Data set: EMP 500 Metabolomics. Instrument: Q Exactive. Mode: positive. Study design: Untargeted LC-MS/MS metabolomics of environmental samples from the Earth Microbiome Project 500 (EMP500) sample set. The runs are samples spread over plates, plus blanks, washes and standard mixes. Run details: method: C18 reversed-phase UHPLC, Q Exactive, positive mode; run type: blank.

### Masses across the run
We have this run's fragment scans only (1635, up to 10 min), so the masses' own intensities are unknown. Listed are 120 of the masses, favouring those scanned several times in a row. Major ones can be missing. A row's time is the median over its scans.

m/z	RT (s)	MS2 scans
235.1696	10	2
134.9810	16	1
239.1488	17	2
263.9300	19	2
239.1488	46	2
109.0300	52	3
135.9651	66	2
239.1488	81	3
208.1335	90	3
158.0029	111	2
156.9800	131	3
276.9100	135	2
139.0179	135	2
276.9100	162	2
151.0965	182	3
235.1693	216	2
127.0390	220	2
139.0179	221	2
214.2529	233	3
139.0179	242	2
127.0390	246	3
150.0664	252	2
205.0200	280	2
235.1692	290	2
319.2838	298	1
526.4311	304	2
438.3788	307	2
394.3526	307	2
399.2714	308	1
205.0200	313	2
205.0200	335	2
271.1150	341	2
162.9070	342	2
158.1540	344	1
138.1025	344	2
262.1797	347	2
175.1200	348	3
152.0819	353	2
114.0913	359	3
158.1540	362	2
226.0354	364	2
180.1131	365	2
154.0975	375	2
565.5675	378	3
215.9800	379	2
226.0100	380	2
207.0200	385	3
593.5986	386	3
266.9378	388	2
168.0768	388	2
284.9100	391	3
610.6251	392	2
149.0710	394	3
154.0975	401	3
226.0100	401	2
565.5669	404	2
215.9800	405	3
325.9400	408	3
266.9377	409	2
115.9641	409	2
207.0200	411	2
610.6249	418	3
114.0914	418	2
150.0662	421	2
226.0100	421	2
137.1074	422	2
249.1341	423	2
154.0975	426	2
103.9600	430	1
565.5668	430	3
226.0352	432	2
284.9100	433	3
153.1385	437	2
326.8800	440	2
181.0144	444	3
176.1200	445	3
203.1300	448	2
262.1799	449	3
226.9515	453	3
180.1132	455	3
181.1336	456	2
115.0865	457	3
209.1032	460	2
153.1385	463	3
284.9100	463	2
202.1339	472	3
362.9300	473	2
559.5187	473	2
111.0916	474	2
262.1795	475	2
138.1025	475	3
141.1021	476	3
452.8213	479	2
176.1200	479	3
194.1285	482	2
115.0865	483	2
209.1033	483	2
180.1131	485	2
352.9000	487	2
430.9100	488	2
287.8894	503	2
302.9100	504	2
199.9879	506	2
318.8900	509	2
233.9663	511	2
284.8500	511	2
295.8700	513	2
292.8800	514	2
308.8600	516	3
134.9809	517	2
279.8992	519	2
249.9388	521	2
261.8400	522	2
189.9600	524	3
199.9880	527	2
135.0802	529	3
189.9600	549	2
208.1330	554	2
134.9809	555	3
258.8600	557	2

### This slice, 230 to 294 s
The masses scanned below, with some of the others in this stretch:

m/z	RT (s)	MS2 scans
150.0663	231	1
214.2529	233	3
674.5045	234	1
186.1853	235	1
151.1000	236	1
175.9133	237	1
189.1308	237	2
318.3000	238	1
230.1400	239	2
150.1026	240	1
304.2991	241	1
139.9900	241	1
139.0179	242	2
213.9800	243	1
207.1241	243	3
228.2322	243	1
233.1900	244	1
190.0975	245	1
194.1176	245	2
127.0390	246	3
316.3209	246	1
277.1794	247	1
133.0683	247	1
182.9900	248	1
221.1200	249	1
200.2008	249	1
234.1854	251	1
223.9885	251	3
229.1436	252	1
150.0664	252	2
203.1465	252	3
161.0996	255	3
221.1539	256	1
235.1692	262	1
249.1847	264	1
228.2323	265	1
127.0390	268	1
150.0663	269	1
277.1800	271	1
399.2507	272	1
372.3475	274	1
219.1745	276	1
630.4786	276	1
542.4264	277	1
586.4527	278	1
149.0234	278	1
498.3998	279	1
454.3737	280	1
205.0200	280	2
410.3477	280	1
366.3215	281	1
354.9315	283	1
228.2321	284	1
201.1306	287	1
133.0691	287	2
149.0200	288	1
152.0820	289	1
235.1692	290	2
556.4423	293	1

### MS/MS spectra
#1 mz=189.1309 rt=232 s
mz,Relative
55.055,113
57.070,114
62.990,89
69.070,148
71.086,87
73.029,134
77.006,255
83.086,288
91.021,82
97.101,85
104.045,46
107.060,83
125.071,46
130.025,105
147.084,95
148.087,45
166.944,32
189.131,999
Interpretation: Ion C10H21OS+, likely [M+H]+ of C10H20OS; structure open. Confidence 0.90.
Fragment ions: m/z 55.055 C4H7+; m/z 57.070 C4H9+; m/z 62.990 CH3OS+; m/z 69.070 C5H9+; m/z 71.086 C5H11+; m/z 77.006 C2H5OS+; m/z 83.086 C6H11+; m/z 91.021 C3H7OS+; m/z 97.101 C7H13+; m/z 147.084 C7H15OS+; m/z 189.131 precursor

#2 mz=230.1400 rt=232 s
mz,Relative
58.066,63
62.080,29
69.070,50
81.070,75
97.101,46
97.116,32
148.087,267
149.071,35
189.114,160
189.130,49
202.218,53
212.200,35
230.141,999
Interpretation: Composition C12H16N5+; not identified further. This scan alone may not settle the call. Confidence 0.97.
Fragment ions: m/z 58.066 C3H8N+; m/z 69.070 C5H9+; m/z 81.070 C6H9+; m/z 97.101 C7H13+; m/z 148.087 C8H10N3+; m/z 189.114 C10H13N4+; m/z 230.141 precursor

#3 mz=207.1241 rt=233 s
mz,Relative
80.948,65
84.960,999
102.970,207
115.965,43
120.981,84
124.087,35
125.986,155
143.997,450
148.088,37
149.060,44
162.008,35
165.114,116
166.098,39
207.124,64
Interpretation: Ion formula probably C10H15N4O+. This spectrum alone may not be enough to confirm it. Some main peaks are unassigned, so the spectrum may be mixed.

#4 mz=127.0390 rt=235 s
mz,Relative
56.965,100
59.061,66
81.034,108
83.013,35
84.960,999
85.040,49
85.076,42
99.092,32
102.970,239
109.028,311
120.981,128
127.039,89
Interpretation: Ion formula probably C6H7O3+. Some main peaks are unassigned, so the spectrum may be mixed.

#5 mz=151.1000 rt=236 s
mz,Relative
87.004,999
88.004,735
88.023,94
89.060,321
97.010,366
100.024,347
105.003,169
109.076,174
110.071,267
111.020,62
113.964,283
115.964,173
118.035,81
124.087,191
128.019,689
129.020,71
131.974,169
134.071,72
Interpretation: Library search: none. No formula scored well.

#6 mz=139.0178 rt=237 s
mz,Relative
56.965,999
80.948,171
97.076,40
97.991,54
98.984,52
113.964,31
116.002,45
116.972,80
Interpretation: Likely inorganic or metal-containing ion. Confidence 0.80.

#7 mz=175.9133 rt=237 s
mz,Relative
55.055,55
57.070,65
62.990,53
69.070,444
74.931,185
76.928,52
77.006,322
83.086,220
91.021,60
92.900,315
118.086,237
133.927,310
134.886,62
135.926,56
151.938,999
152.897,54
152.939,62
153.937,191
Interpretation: Likely inorganic or metal-containing ion. Confidence 0.80.

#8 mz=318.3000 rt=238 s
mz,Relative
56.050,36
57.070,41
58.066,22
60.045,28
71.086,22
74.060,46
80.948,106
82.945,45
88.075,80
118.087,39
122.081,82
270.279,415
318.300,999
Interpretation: Tentatively N,N-bis(2-hydroxyethyl)tetradecan-1-amine oxide, CCCCCCCCCCCCCC[N+]([O-])(CCO)CCO or a related isomer (C18H39NO3, [M+H]+). Confidence 0.68. Likely class: Organonitrogen compounds.
Fragment ions: m/z 56.050 C3H6N+; m/z 57.070 C4H9+; m/z 58.066 C3H8N+; m/z 60.045 C2H6NO+; m/z 71.086 C5H11+; m/z 74.060 C3H8NO+; m/z 88.075 C4H10NO+; m/z 118.087 C5H12NO2+; m/z 122.081 C4H12NO3+; m/z 270.279 C17H36NO+; m/z 318.300 precursor

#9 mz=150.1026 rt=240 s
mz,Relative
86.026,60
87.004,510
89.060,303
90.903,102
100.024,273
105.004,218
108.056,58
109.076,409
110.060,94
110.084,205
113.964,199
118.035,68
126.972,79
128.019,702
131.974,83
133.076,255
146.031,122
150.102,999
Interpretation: Ion formula probably C8H12N3+. This spectrum alone may not be enough to confirm it.

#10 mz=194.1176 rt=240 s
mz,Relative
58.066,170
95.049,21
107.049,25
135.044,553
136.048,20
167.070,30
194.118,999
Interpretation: Ion C11H16NO2+, likely [M]+ of C11H16NO2; structure open. Confidence 0.88.
Fragment ions: m/z 58.066 C3H8N+; m/z 107.049 C7H7O+; m/z 135.044 C8H7O2+; m/z 194.118 precursor
Ranked candidates for C11H16NO2 [M]+: (4-carboxyphenyl)methyl-trimethylazanium, C[N+](C)(C)Cc1ccc(C(=O)O)cc1 0.57; (3-carboxyphenyl)methyl-trimethylazanium, C[N+](C)(C)Cc1cccc(C(=O)O)c1 0.06; not listed 0.37

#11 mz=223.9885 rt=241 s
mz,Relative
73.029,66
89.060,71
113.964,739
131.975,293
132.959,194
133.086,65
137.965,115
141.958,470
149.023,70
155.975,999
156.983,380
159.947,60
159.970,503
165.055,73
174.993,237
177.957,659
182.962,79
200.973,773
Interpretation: Likely inorganic or metal-containing ion. Confidence 0.80.

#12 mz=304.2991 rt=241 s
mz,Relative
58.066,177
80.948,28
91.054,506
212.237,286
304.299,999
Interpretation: Likely Benzododecinium, CCCCCCCCCCCC[N+](C)(C)Cc1ccccc1 or a close isomer (C21H38N, [M]+). Confidence 0.70.
Fragment ions: m/z 58.066 C3H8N+; m/z 91.054 C7H7+; m/z 212.237 C14H30N+; m/z 304.299 precursor

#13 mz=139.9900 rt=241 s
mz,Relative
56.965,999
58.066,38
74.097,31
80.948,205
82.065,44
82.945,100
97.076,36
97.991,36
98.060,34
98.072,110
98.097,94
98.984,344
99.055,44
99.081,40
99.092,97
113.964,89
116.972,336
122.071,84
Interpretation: Likely inorganic or metal-containing ion. This scan alone may not settle the call. Confidence 0.78.

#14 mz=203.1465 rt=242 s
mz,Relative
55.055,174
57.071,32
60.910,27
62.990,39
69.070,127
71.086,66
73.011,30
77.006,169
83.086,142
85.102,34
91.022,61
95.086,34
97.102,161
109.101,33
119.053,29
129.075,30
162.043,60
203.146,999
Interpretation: Ion C11H23OS+, likely [M+H]+ of C11H22OS; structure open. Confidence 0.74.
Fragment ions: m/z 55.055 C4H7+; m/z 57.071 C4H9+; m/z 62.990 CH3OS+; m/z 69.070 C5H9+; m/z 71.086 C5H11+; m/z 73.011 C3H5S+; m/z 77.006 C2H5OS+; m/z 83.086 C6H11+; m/z 85.102 C6H13+; m/z 91.022 C3H7OS+; m/z 95.086 C7H11+; m/z 97.102 C7H13+; m/z 109.101 C8H13+; m/z 119.053 C5H11OS+; m/z 203.146 precursor

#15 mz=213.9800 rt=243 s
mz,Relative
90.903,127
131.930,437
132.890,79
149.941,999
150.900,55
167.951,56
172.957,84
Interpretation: Likely inorganic or metal-containing ion. Confidence 0.80.

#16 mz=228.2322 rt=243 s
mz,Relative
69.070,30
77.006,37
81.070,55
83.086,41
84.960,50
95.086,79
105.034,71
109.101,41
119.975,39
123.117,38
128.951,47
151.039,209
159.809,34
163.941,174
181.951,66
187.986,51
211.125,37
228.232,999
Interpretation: Ion formula probably C14H30NO+. This spectrum alone may not be enough to confirm it.

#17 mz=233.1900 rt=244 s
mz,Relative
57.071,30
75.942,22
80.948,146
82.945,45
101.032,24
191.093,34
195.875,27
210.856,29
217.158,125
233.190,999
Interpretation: Ion formula probably C16H25O+. This scan alone may not settle the call.

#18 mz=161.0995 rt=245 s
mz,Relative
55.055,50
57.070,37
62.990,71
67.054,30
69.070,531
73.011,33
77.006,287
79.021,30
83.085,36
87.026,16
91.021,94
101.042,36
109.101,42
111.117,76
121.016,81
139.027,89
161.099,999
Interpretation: Ion C8H17OS+, likely [M+H]+ of C8H16OS; structure open. Confidence 0.85.
Fragment ions: m/z 55.055 C4H7+; m/z 57.070 C4H9+; m/z 62.990 CH3OS+; m/z 67.054 C5H7+; m/z 69.070 C5H9+; m/z 73.011 C3H5S+; m/z 77.006 C2H5OS+; m/z 79.021 C2H7OS+; m/z 83.085 C6H11+; m/z 91.021 C3H7OS+; m/z 101.042 C5H9S+; m/z 109.101 C8H13+; m/z 111.117 C8H15+; m/z 161.099 precursor
Ranked candidates for C8H16OS [M+H]+: 1-sulfinyloctane, CCCCCCCC=S=O 0.22; 3-butyl-1-oxido-2,3,4,5-tetrahydrothiophen-1-ium, CCCCC1CC[S+]([O-])C1 0.04; 2,4,6-trimethylthiane 1-oxide, CC1CC(C)S(=O)C(C)C1 0.04; not listed 0.70

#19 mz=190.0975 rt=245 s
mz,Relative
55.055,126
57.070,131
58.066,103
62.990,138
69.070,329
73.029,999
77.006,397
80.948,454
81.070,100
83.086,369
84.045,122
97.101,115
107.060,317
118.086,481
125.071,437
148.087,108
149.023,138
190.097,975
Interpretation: Ion C10H12N3O+, likely [M+H]+ of C10H11N3O; structure open.

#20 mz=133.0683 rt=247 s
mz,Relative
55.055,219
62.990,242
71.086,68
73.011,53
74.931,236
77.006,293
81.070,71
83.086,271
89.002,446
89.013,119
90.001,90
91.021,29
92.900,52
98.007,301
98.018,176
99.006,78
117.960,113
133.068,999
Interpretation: Ion C6H13OS+, likely [M+H]+ of C6H12OS; structure open.

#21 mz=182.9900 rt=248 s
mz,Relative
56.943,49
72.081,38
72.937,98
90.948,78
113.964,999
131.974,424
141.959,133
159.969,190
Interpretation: Likely inorganic or metal-containing ion. Confidence 0.80.

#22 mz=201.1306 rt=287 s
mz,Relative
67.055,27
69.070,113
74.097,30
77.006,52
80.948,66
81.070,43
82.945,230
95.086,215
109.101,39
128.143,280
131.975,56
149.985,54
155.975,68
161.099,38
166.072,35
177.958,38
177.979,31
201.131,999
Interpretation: Ion formula probably C11H21OS+.

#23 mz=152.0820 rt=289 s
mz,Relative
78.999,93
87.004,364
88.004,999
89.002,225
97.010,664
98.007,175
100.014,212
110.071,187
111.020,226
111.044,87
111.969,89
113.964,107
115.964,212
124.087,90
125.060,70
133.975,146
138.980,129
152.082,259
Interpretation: Ion formula probably C7H10N3O+. This spectrum alone may not be enough to confirm it. Some main peaks are unassigned, so the spectrum may be mixed.

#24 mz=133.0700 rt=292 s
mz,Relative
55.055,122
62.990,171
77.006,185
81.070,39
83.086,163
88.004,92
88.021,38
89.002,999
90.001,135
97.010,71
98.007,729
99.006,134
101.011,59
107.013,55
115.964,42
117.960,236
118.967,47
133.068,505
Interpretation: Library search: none. No formula scored well. Fragments with one fitting formula: 83.086 C6H11+, 55.055 C4H7+.

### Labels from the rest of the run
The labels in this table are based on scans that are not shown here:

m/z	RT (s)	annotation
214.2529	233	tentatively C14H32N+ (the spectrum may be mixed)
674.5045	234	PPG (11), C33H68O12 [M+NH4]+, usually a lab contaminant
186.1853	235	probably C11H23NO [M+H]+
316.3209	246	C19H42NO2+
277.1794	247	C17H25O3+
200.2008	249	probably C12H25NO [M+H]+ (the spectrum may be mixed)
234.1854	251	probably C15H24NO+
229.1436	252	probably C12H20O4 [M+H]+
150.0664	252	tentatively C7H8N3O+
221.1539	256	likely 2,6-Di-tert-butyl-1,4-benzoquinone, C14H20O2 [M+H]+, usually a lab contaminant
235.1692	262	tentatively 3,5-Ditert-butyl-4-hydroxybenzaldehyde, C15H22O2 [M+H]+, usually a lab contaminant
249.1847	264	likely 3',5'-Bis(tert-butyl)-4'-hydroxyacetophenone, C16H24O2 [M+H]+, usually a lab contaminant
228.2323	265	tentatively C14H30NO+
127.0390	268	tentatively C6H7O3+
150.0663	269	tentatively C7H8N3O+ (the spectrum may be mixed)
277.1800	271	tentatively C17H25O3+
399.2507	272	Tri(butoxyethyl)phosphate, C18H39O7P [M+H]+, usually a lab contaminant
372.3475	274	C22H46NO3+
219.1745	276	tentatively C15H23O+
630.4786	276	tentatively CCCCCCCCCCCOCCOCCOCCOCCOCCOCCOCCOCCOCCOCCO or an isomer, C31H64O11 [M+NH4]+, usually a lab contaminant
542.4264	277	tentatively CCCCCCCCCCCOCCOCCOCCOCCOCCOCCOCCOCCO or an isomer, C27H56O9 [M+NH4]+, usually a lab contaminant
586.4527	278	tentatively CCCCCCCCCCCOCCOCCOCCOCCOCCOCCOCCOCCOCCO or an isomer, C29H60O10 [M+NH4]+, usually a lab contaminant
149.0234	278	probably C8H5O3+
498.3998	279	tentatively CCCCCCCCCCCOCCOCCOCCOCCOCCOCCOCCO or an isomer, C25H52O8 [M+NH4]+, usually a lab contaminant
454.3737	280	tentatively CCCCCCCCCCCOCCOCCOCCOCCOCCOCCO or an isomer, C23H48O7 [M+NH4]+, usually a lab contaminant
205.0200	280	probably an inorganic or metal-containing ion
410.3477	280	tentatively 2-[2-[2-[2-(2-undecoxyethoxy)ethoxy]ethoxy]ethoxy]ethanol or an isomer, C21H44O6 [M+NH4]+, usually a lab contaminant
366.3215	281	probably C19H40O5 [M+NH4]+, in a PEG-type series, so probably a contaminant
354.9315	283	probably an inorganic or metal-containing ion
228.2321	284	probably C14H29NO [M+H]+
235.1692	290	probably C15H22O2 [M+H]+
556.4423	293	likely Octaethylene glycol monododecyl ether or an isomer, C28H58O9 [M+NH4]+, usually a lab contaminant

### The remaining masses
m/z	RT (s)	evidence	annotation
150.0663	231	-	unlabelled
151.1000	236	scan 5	unlabelled
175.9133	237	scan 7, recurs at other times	probably an inorganic or metal-containing ion (perhaps background, or a peak's tail)
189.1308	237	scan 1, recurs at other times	probably C10H20OS [M+H]+ (perhaps background, or a peak's tail)
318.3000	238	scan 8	tentatively N,N-bis(2-hydroxyethyl)tetradecan-1-amine oxide or an isomer, C18H39NO3 [M+H]+, usually a lab contaminant
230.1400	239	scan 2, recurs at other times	probably C12H16N5+ (perhaps background, or a peak's tail)
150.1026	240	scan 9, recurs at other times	tentatively C8H12N3+ (perhaps background, or a peak's tail)
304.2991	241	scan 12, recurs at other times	likely Benzododecinium or an isomer, C21H38N [M]+, usually a lab contaminant (perhaps background, or a peak's tail)
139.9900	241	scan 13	probably an inorganic or metal-containing ion
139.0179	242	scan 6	probably an inorganic or metal-containing ion
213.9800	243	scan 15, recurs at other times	probably an inorganic or metal-containing ion (perhaps background, or a peak's tail)
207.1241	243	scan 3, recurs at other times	tentatively C10H15N4O+ (the spectrum may be mixed) (perhaps background, or a peak's tail)
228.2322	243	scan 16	tentatively C14H30NO+
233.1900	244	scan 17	tentatively C16H25O+
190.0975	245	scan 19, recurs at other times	probably C10H11N3O [M+H]+ (perhaps background, or a peak's tail)
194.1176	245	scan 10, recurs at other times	probably C11H16NO2 [M]+ (perhaps background, or a peak's tail)
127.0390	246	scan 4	tentatively C6H7O3+ (the spectrum may be mixed)
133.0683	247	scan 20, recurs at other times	probably C6H12OS [M+H]+ (perhaps background, or a peak's tail)
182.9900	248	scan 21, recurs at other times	probably an inorganic or metal-containing ion (perhaps background, or a peak's tail)
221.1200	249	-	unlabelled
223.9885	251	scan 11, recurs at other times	probably an inorganic or metal-containing ion (perhaps background, or a peak's tail)
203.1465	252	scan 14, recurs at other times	probably C11H22OS [M+H]+ (perhaps background, or a peak's tail)
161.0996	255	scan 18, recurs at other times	probably C8H16OS [M+H]+ (perhaps background, or a peak's tail)
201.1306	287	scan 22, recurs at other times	tentatively C11H21OS+ (perhaps background, or a peak's tail)
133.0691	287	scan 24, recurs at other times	unlabelled (perhaps background, or a peak's tail)
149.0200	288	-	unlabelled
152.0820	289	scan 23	tentatively C7H10N3O+ (the spectrum may be mixed)